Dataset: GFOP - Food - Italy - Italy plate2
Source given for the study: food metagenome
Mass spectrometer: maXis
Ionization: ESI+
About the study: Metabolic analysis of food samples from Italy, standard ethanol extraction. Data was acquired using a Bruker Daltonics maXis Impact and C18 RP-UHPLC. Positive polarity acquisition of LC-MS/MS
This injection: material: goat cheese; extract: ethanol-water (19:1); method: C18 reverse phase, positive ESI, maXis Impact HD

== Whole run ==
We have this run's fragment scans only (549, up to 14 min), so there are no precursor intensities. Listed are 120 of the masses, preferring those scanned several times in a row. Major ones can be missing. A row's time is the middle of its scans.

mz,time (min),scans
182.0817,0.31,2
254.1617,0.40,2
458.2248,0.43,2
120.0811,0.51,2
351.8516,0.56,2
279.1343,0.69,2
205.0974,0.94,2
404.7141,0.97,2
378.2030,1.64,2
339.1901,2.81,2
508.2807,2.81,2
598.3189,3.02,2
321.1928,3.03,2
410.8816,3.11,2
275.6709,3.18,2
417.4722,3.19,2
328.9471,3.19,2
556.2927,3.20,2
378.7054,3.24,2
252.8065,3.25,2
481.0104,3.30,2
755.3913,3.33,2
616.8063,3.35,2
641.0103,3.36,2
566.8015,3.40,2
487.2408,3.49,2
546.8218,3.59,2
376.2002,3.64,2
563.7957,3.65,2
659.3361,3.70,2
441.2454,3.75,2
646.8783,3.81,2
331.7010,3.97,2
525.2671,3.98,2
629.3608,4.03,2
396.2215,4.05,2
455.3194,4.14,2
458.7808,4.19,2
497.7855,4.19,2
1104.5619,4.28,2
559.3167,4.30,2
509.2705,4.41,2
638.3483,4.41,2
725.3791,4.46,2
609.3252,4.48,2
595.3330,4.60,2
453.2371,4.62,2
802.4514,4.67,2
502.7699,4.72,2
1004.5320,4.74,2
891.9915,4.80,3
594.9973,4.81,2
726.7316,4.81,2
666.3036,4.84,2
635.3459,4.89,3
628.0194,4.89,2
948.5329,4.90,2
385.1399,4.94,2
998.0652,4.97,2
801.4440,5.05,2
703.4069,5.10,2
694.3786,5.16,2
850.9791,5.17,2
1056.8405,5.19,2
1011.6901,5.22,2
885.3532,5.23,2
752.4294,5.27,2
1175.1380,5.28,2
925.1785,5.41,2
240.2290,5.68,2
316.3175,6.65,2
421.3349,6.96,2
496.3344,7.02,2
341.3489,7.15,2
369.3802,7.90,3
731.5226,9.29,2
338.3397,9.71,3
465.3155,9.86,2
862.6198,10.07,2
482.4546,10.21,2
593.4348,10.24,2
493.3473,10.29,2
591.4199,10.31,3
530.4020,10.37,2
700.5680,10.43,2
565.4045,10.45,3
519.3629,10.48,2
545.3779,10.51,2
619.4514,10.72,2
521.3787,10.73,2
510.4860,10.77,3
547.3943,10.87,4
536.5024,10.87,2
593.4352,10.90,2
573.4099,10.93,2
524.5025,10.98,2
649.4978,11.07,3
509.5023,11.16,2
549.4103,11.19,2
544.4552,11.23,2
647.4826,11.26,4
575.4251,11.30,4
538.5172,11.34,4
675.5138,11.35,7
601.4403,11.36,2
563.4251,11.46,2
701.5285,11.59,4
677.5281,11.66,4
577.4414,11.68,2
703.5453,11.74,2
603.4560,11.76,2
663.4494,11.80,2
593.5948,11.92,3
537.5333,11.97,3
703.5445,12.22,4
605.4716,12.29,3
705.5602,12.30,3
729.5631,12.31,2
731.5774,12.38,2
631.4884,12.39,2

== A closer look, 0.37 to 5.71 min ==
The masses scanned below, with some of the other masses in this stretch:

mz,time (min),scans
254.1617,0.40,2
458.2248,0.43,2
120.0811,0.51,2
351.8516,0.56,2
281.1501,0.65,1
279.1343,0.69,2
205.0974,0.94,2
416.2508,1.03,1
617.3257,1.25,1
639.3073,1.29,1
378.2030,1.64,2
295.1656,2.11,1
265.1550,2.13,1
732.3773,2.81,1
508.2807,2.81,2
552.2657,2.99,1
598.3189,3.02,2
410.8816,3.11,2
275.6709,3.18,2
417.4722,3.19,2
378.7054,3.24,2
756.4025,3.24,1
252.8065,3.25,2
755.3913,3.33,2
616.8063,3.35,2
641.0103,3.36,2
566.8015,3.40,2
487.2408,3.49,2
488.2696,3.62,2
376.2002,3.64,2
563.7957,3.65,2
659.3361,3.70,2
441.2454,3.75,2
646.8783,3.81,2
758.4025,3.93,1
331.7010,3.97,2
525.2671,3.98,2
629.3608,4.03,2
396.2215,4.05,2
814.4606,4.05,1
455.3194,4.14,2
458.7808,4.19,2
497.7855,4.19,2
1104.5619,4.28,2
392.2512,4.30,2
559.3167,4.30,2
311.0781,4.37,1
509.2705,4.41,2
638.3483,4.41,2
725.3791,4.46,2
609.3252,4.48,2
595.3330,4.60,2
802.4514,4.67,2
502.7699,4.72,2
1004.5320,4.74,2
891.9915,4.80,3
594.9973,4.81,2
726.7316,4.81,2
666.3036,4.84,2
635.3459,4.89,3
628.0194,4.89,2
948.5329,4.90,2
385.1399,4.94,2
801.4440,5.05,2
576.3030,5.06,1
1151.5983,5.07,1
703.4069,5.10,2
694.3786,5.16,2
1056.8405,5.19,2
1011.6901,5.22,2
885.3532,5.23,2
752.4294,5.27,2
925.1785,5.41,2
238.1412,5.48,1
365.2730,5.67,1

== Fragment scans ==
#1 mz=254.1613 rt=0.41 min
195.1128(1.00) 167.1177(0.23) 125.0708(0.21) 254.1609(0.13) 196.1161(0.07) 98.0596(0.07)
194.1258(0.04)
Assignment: [M+H]+ of C11H19N5O2; a weak lead is Verpacamide A, NC(N)=NCCCC1NC(=O)C2CCCN2C1=O or something close to it. (p = 0.58). Class: Carboxylic acids and derivatives.
Peak formulas, by exact mass: m/z 254.1609 precursor; m/z 195.1128 C10H15N2O2+ (loss of CH5N3); m/z 167.1177 C9H15N2O+ (loss of C2H5N3O); m/z 125.0708 C6H9N2O+; m/z 98.0596 C5H8NO+

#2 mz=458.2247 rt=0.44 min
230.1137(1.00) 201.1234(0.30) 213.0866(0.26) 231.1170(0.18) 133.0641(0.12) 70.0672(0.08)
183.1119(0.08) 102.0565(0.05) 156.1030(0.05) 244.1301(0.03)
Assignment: Ion formula C19H32N5O8+; adduct and structure open. (p = 1.00). Class: Carboxylic acids and derivatives.
Peak formulas, by exact mass: m/z 230.1137 C9H16N3O4+; m/z 213.0866 C9H13N2O4+; m/z 201.1234 C9H17N2O3+; m/z 183.1119 C9H15N2O2+; m/z 156.1030 C8H14NO2+; m/z 133.0641 C9H9O+; m/z 102.0565 C4H8NO2+

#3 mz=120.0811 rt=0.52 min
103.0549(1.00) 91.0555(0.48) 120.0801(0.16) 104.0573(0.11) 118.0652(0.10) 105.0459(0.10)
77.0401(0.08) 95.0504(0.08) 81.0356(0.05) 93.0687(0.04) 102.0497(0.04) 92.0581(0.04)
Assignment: Ion formula C8H10N+; adduct and structure open. (p = 1.00).
Peak formulas, by exact mass: m/z 120.0801 precursor; m/z 103.0549 C8H7+ (loss of NH3); m/z 93.0687 C7H9+ (loss of HCN); m/z 91.0555 C7H7+ (loss of CH3N); m/z 77.0401 C6H5+ (loss of C2H5N)

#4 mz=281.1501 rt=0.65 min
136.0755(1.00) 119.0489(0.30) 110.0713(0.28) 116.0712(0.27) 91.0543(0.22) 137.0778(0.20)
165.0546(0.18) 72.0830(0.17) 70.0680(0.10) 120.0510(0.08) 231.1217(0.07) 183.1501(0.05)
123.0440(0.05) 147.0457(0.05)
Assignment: Likely formula C14H20N2O4 ([M+H]+, ion C14H21N2O4+). (p = 0.71).
Ranked candidates for C14H20N2O4 [M+H]+: Tyrosyl-Valine, CC(C)C(NC(=O)C(N)Cc1ccc(O)cc1)C(=O)O: 10%; something else: 90%
Peak formulas, by exact mass: m/z 183.1501 C10H19N2O+ (loss of C4H2O3); m/z 165.0546 C9H9O3+; m/z 136.0755 C8H10NO+; m/z 123.0440 C7H7O2+; m/z 119.0489 C8H7O+; m/z 116.0712 C5H10NO2+; m/z 91.0543 C7H7+

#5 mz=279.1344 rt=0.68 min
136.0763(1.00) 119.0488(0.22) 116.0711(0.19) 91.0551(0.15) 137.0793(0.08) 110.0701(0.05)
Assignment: tyrosyl-proline, NC(Cc1ccc(O)cc1)C(=O)N1CCCC1C(=O)O or a close isomer (C14H18N2O4, [M+H]+). (p = 0.95). Class: Carboxylic acids and derivatives.
Peak formulas, by exact mass: m/z 136.0763 C8H10NO+; m/z 119.0488 C8H7O+; m/z 116.0711 C5H10NO2+; m/z 91.0551 C7H7+

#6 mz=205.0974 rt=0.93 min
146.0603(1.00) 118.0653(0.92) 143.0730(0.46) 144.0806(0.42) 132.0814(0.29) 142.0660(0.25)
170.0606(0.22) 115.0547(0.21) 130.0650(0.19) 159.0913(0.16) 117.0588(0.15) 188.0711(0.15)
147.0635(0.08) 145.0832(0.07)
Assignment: Likely Tryptophan, NC(Cc1c[nH]c2ccccc12)C(=O)O (C11H12N2O2, [M+H]+). (p = 0.72). Class: Indoles and derivatives.
Ranked candidates for C11H12N2O2 [M+H]+: Tryptophan, NC(Cc1c[nH]c2ccccc12)C(=O)O: 72%; something else: 28%
Peak formulas, by exact mass: m/z 188.0711 C11H10NO2+ (loss of NH3); m/z 170.0606 C11H8NO+ (loss of H2O + NH3); m/z 159.0913 C10H11N2+ tryptophan immonium; m/z 146.0603 C9H8NO+ (loss of C2H5NO); m/z 144.0806 C10H10N+ (loss of CH3NO2); m/z 142.0660 C10H8N+ (loss of CH5NO2); m/z 132.0814 C9H10N+ (loss of C2H3NO2); m/z 130.0650 C9H8N+ indolylmethyl (quinolinium); m/z 118.0653 C8H8N+ (loss of C3H5NO2); m/z 115.0547 C9H7+ (loss of C2H6N2O2)

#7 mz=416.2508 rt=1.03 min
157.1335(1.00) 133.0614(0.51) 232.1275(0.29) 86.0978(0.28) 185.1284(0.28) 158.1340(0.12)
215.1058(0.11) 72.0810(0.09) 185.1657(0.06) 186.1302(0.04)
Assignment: Likely formula C18H33N5O6 ([M+H]+, ion C18H34N5O6+). (p = 1.00).
Ranked candidates for C18H33N5O6 [M+H]+: CC(C)CC(NC(=O)C(C)N)C(=O)NC(C(=O)NC(CC(N)=O)C(=O)O)C(C)C (in silico): 7%; CCC(C)C(NC(=O)C(C)N)C(=O)NC(C(=O)NC(CC(N)=O)C(=O)O)C(C)C (in silico): 4%; something else: 89%
Peak formulas, by exact mass: m/z 232.1275 C9H18N3O4+; m/z 215.1058 C14H15O2+; m/z 185.1657 C10H21N2O+; m/z 185.1284 C9H17N2O2+; m/z 157.1335 C8H17N2O+; m/z 133.0614 C4H9N2O3+; m/z 86.0978 C5H12N+; m/z 72.0810 C4H10N+

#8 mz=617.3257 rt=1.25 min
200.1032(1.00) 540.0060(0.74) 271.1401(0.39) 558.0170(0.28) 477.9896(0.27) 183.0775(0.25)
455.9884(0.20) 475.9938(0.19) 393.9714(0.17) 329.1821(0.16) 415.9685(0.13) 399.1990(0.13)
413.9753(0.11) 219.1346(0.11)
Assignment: Likely formula C25H44N8O10 ([M+H]+, ion C25H45N8O10+). (p = 0.97).
Peak formulas, by exact mass: m/z 200.1032 C8H14N3O3+; m/z 183.0775 C8H11N2O3+

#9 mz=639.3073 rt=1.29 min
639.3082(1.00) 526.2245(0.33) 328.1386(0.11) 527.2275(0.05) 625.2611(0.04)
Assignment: Elutes with scan 8, and together they fit one molecule, C25H44N8O10, as [M+H]+ there and [M+Na]+ here. That would make the ion C25H44N8NaO10+.

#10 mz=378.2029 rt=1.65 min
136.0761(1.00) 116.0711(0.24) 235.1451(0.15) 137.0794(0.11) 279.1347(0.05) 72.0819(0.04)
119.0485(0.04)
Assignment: Likely Tyr-Val-Pro, CC(C)C(NC(=O)C(N)Cc1ccc(O)cc1)C(=O)N1CCCC1C(=O)O or a close isomer (C19H27N3O5, [M+H]+). (p = 0.79).
Peak formulas, by exact mass: m/z 279.1347 C14H19N2O4+ (loss of C5H9NO); m/z 136.0761 C8H10NO+; m/z 119.0485 C8H7O+; m/z 116.0711 C5H10NO2+; m/z 72.0819 C4H10N+

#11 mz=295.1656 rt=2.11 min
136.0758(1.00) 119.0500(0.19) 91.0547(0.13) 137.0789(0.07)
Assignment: H-Tyr-Leu-OH, CC(C)CC(NC(=O)C(N)Cc1ccc(O)cc1)C(=O)O or a close isomer (C15H22N2O4, [M+H]+). (p = 0.95). Class: Carboxylic acids and derivatives.
Ranked candidates for C15H22N2O4 [M+H]+: H-Tyr-Leu-OH, CC(C)CC(NC(=O)C(N)Cc1ccc(O)cc1)C(=O)O: 41%; H-Tyr-Ile-OH, CCC(C)C(NC(=O)C(N)Cc1ccc(O)cc1)C(=O)O: 9%; something else: 50%
Peak formulas, by exact mass: m/z 136.0758 C8H10NO+; m/z 119.0500 C8H7O+; m/z 91.0547 C7H7+

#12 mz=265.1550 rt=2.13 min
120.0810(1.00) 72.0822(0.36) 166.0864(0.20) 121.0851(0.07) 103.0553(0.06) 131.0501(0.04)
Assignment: Likely formula C14H20N2O3 ([M+H]+, ion C14H21N2O3+). (p = 1.00). Class: Carboxylic acids and derivatives.
Ranked candidates for C14H20N2O3 [M+H]+: Valylphenylalanine, CC(C)C(N)C(=O)NC(Cc1ccccc1)C(=O)O: 10%; something else: 90%
Peak formulas, by exact mass: m/z 166.0864 C9H12NO2+ (loss of C5H9NO); m/z 131.0501 C9H7O+; m/z 120.0810 C8H10N+; m/z 103.0553 C8H7+; m/z 72.0822 C4H10N+

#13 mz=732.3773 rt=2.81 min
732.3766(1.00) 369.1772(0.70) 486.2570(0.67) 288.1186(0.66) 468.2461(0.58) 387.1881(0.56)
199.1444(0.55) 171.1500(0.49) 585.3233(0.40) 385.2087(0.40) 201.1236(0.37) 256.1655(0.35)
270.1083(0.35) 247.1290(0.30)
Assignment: Likely formula C31H53N7O13 ([M+H]+, ion C31H54N7O13+). (p = 0.79).
Ranked candidates for C31H53N7O13 [M+H]+: CC(C)C(N)C(=O)NC(C(=O)NCC(=O)NC(CCC(=O)O)C(=O)NC(C(=O)NC(C(=O)NC(CCC(=O)O)C(=O)O)C(C)C)C(C)O)C(C)C (in silico): 17%; something else: 83%
Peak formulas, by exact mass: m/z 732.3766 precursor; m/z 256.1655 C12H22N3O3+; m/z 201.1236 C9H17N2O3+; m/z 199.1444 C10H19N2O2+; m/z 171.1500 C9H19N2O+

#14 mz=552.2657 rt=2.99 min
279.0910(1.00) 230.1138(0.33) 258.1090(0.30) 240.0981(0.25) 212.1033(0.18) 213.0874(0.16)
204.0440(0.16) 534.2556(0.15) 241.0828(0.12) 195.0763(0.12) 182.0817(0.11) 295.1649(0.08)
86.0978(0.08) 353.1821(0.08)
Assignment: Likely formula C25H37N5O9 ([M+H]+, ion C25H38N5O9+). (p = 0.96).
Ranked candidates for C25H37N5O9 [M+H]+: CC(C)CC(NC(=O)C(CCC(=O)O)NC(=O)C(N)CCC(N)=O)C(=O)NC(Cc1ccc(O)cc1)C(=O)O (in silico): 5%; CCC(C)C(NC(=O)C(CCC(=O)O)NC(=O)C(N)CCC(N)=O)C(=O)NC(Cc1ccc(O)cc1)C(=O)O (in silico): 5%; something else: 90%
Peak formulas, by exact mass: m/z 534.2556 C25H36N5O8+ (loss of H2O); m/z 295.1649 C15H23N2O4+; m/z 240.0981 C10H14N3O4+; m/z 230.1138 C9H16N3O4+; m/z 213.0874 C9H13N2O4+; m/z 212.1033 C9H14N3O3+; m/z 195.0763 C9H11N2O3+; m/z 182.0817 C9H12NO3+; m/z 86.0978 C5H12N+

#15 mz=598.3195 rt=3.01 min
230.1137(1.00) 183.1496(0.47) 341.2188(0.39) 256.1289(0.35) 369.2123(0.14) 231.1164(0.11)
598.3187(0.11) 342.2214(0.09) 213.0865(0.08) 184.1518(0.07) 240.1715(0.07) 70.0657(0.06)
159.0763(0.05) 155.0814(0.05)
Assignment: Likely formula C26H43N7O9 ([M+H]+, ion C26H44N7O9+). (p = 0.97).
Ranked candidates for C26H43N7O9 [M+H]+: CCC(C)C(NC(=O)C1CCCN1C(=O)CNC(=O)C(N)C(C)O)C(=O)N1CCCC1C(=O)NC(CC(N)=O)C(=O)O (in silico): 15%; something else: 85%
Peak formulas, by exact mass: m/z 598.3187 precursor; m/z 183.1496 C10H19N2O+; m/z 159.0763 C6H11N2O3+; m/z 155.0814 C7H11N2O2+; m/z 70.0657 C4H8N+

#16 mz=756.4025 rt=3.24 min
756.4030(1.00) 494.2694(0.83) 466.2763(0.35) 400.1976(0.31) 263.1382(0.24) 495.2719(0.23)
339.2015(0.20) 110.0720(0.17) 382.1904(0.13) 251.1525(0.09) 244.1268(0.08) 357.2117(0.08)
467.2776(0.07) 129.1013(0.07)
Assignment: Likely formula C36H53N9O9 ([M+H]+, ion C36H54N9O9+). (p = 0.77).
Ranked candidates for C36H53N9O9 [M+H]+: CCC(C)C(NC(=O)C(CCCCN)NC(=O)C(N)CC(=O)O)C(=O)NC(Cc1cnc[nH]1)C(=O)N1CCCC1C(=O)NC(Cc1ccccc1)C(=O)O: 35%; CC(C)CC(NC(=O)C(CCCCN)NC(=O)C(N)CC(=O)O)C(=O)NC(Cc1cnc[nH]1)C(=O)N1CCCC1C(=O)NC(Cc1ccccc1)C(=O)O (in silico): 3%; something else: 62%
Peak formulas, by exact mass: m/z 756.4030 precursor; m/z 129.1013 C6H13N2O+; m/z 110.0720 C5H8N3+

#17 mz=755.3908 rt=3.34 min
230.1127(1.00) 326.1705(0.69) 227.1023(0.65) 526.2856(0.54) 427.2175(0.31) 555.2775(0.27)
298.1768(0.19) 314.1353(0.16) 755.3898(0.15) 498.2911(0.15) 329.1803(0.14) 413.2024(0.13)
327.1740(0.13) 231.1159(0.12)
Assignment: Likely formula C33H54N8O12 ([M+H]+, ion C33H55N8O12+). (p = 0.88)

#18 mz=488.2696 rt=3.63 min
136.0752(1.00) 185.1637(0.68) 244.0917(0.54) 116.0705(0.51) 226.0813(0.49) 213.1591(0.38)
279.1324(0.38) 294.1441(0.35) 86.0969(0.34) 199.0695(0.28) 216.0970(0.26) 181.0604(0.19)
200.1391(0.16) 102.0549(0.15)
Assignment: Likely formula C21H37N5O8 ([M+H]+, ion C21H38N5O8+). This scan alone may not settle the call. (p = 0.93).
Ranked candidates for C21H37N5O8 [M+H]+: CC(C)CC(NC(=O)C(CC(C)C)NC(=O)C(CC(N)=O)NC(=O)C(N)CCC(=O)O)C(=O)O (in silico): 6%; CCC(C)C(NC(=O)C(CC(N)=O)NC(=O)C(N)CCC(=O)O)C(=O)NC(CC(C)C)C(=O)O (in silico): 4%; something else: 90%
Peak formulas, by exact mass: m/z 294.1441 C14H20N3O4+; m/z 244.0917 C9H14N3O5+; m/z 226.0813 C9H12N3O4+; m/z 216.0970 C8H14N3O4+; m/z 213.1591 C11H21N2O2+; m/z 200.1391 C9H18N3O2+; m/z 185.1637 C10H21N2O+; m/z 181.0604 C8H9N2O3+; m/z 136.0752 C8H10NO+; m/z 116.0705 C5H10NO2+; m/z 102.0549 C4H8NO2+; m/z 86.0969 C5H12N+

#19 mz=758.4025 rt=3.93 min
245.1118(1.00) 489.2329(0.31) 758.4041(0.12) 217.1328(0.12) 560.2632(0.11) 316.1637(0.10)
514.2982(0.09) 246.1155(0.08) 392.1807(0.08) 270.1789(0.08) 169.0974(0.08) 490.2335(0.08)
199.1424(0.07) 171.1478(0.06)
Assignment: Likely formula C37H55N7O10 ([M+H]+, ion C37H56N7O10+). (p = 0.86). Class: Carboxylic acids and derivatives. This scan alone may not settle the call.
Ranked candidates for C37H55N7O10 [M+H]+: CC(NC(=O)C(NC(=O)C(N)C(C)C)C(C)C)C(=O)N1CCCC1C(=O)NC(Cc1ccccc1)C(=O)N1CCCC1C(=O)NC(CCC(=O)O)C(=O)O (in silico): 10%; something else: 90%
Peak formulas, by exact mass: m/z 758.4041 precursor; m/z 217.1328 C13H17N2O+; m/z 171.1478 C9H19N2O+; m/z 169.0974 C8H13N2O2+

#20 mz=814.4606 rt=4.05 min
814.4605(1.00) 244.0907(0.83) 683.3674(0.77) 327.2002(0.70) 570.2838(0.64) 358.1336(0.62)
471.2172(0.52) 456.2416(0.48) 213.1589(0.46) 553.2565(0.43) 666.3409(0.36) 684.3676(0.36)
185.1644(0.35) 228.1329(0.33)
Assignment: Tentative composition C36H64N9O12+. (p = 0.69).
Peak formulas, by exact mass: m/z 814.4605 precursor; m/z 185.1644 C10H21N2O+

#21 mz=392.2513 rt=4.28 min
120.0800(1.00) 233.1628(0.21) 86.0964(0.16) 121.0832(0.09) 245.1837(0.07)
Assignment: [M+H]+ of C21H33N3O4; a weak lead is Phe-Leu-Ile, CCC(C)C(NC(=O)C(CC(C)C)NC(=O)C(N)Cc1ccccc1)C(=O)O or something close to it. This scan alone may not settle the call. (p = 0.50).
Peak formulas, by exact mass: m/z 245.1837 C12H25N2O3+; m/z 233.1628 C14H21N2O+; m/z 120.0800 C8H10N+; m/z 86.0964 C5H12N+

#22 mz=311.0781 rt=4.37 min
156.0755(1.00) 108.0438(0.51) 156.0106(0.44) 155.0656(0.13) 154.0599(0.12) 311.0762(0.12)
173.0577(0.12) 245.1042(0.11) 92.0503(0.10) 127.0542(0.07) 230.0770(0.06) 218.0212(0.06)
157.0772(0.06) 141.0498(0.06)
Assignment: Likely Sulfadimethoxine, COc1cc(NS(=O)(=O)c2ccc(N)cc2)nc(OC)n1 (C12H14N4O4S, [M+H]+). (p = 0.79).
Ranked candidates for C12H14N4O4S [M+H]+: Sulfadimethoxine, COc1cc(NS(=O)(=O)c2ccc(N)cc2)nc(OC)n1: 79%; sulphamoprine, COc1cc(OC)nc(NS(=O)(=O)c2ccc(N)cc2)n1: 9%; Sulfadoxine, COc1ncnc(NS(=O)(=O)c2ccc(N)cc2)c1OC: 5%; something else: 7%
Peak formulas, by exact mass: m/z 245.1042 C12H13N4O2+ (loss of H2O2S); m/z 156.0755 C6H10N3O2+; m/z 156.0106 C6H6NO2S+; m/z 154.0599 C6H8N3O2+; m/z 127.0542 C10H7+; m/z 108.0438 C6H6NO+; m/z 92.0503 C6H6N+

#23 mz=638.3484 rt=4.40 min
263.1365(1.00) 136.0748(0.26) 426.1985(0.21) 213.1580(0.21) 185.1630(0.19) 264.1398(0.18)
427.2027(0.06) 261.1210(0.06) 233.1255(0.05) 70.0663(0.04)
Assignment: Likely formula C34H47N5O7 ([M+H]+, ion C34H48N5O7+). This scan alone may not settle the call. (p = 0.85).
Peak formulas, by exact mass: m/z 136.0748 C8H10NO+

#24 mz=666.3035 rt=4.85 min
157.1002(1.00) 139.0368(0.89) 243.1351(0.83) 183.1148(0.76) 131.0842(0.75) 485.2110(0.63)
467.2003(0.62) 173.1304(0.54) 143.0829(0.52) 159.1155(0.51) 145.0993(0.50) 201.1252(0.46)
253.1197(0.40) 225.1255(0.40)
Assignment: [M+H]+ of C33H47NO13; best candidate, uncertain: Natamycin, CC1CC=CC=CC=CC=CC(OC2OC(C)C(O)C(N)C2O)CC2OC(O)(CC(O)CC3OC3C=CC(=O)O1)CC(O)C2C(=O)O. (p = 0.52).
Ranked candidates for C33H47NO13 [M+H]+: Natamycin, CC1CC=CC=CC=CC=CC(OC2OC(C)C(O)C(N)C2O)CC2OC(O)(CC(O)CC3OC3C=CC(=O)O1)CC(O)C2C(=O)O: 52%; CC1CC=CC=CC=CC=CC(OC2OC(C)C(O)C(N)C2O)CC(O)C(C(=O)O)C(O)CC(=O)CC(O)CC2OC2C=CC(=O)O1: 23%; CC1CC=CC=CC=CC=CC(OC2OC(C)C(N)C(O)C2O)CC2OC(O)(CC(O)CC3OC3C=CC(=O)O1)CC(O)C2C(=O)O: 13%; something else: 12%
Peak formulas, by exact mass: m/z 253.1197 C17H17O2+; m/z 243.1351 C16H19O2+; m/z 225.1255 C16H17O+; m/z 201.1252 C14H17O+; m/z 183.1148 C14H15+; m/z 173.1304 C13H17+; m/z 159.1155 C12H15+; m/z 157.1002 C12H13+; m/z 145.0993 C11H13+; m/z 131.0842 C10H11+

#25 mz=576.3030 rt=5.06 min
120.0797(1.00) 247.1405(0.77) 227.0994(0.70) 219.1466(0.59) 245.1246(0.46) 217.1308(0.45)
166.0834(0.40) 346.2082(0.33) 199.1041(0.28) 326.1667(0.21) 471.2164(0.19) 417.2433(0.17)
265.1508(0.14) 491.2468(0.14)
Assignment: Likely formula C28H41N5O8 ([M+H]+, ion C28H42N5O8+). (p = 0.87).
Peak formulas, by exact mass: m/z 491.2468 C24H35N4O7+ (loss of C4H7NO); m/z 471.2164 C25H31N2O7+; m/z 417.2433 C21H37O8+; m/z 265.1508 C9H21N4O5+; m/z 247.1405 C9H19N4O4+; m/z 245.1246 C9H17N4O4+; m/z 227.0994 C5H15N4O6+; m/z 199.1041 C4H15N4O5+; m/z 120.0797 C8H10N+

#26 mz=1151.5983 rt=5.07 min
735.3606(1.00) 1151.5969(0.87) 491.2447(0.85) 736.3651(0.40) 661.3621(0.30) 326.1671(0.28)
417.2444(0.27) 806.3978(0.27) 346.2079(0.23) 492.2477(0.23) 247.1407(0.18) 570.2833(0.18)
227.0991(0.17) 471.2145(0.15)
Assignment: Tentative composition C56H83N10O16+. This ion alone may not settle the call. (p = 0.71)

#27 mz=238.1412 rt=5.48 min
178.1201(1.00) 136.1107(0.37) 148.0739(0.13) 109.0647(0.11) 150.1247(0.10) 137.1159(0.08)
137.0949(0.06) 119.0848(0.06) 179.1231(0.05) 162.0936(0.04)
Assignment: Likely formula C13H19NO3 ([M+H]+, ion C13H20NO3+). Some main peaks are unassigned, so the spectrum may be mixed.

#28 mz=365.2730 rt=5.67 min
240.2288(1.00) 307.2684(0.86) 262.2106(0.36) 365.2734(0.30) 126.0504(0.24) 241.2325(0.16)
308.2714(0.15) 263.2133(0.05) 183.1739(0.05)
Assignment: Ion formula C19H38N2NaO3+; adduct and structure open. (p = 0.98). Class: Carboxylic acids and derivatives.
Peak formulas, by exact mass: m/z 365.2734 precursor; m/z 307.2684 C17H36N2NaO+ (loss of C2H2O2); m/z 262.2106 C15H29NNaO+; m/z 183.1739 C12H23O+; m/z 126.0504 C4H9NNaO2+

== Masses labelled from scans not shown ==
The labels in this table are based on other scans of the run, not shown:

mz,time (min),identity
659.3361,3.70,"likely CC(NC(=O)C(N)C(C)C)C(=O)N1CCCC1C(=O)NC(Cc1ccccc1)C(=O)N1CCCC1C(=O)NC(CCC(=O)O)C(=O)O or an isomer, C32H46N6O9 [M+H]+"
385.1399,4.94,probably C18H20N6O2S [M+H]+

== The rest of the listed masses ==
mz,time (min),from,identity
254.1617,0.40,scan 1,"tentatively Verpacamide A or an isomer, C11H19N5O2 [M+H]+"
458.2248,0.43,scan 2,C19H32N5O8+
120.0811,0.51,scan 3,C8H10N+
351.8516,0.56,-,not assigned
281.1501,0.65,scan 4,probably C14H20N2O4 [M+H]+
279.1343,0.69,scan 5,"tyrosyl-proline or an isomer, C14H18N2O4 [M+H]+"
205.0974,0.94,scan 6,"likely Tryptophan, C11H12N2O2 [M+H]+"
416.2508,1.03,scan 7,probably C18H33N5O6 [M+H]+
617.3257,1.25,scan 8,probably C25H44N8O10 [M+H]+
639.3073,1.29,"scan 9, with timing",probably [M+Na]+ of the molecule that gives 617.3257 (C25H44N8O10)
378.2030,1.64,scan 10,"likely Tyr-Val-Pro or an isomer, C19H27N3O5 [M+H]+"
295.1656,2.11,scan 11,"H-Tyr-Leu-OH or an isomer, C15H22N2O4 [M+H]+"
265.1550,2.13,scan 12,probably C14H20N2O3 [M+H]+
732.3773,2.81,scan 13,probably C31H53N7O13 [M+H]+
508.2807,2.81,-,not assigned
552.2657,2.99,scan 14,probably C25H37N5O9 [M+H]+
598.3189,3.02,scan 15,probably C26H43N7O9 [M+H]+
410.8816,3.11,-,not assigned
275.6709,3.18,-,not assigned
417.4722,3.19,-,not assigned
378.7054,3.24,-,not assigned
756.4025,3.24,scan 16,probably C36H53N9O9 [M+H]+
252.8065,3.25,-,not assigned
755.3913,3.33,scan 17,probably C33H54N8O12 [M+H]+
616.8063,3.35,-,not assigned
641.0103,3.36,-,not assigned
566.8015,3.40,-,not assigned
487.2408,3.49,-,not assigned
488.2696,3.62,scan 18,probably C21H37N5O8 [M+H]+
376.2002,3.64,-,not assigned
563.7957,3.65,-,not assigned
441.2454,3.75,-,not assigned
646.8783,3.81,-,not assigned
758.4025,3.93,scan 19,probably C37H55N7O10 [M+H]+
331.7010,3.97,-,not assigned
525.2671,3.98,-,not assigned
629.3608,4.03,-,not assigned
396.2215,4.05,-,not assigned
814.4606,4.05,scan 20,tentatively C36H64N9O12+
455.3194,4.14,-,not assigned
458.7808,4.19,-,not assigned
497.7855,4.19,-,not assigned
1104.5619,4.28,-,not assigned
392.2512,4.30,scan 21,"tentatively Phe-Leu-Ile or an isomer, C21H33N3O4 [M+H]+"
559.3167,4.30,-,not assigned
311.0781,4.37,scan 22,"likely Sulfadimethoxine, C12H14N4O4S [M+H]+, often an added standard"
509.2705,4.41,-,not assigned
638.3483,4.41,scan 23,probably C34H47N5O7 [M+H]+
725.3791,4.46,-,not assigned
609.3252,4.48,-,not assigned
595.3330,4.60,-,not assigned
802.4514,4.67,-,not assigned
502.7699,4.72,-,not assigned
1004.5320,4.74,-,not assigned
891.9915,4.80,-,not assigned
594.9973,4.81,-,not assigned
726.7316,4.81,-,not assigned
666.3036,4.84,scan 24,"tentatively Natamycin, C33H47NO13 [M+H]+"
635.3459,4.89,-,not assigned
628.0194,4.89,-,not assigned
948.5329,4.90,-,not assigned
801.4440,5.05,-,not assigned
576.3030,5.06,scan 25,probably C28H41N5O8 [M+H]+
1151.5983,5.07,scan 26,tentatively C56H83N10O16+
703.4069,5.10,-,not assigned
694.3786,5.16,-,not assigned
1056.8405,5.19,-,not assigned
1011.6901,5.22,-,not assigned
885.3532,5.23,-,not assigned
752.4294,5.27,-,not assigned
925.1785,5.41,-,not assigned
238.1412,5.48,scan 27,probably C13H19NO3 [M+H]+ (the spectrum may be mixed)
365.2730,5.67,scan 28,C19H38N2NaO3+

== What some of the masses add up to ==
- At 1.25 min, 2 masses probably come from one molecule, C25H44N8O10: 617.3257 [M+H]+ and 639.3073 [M+Na]+.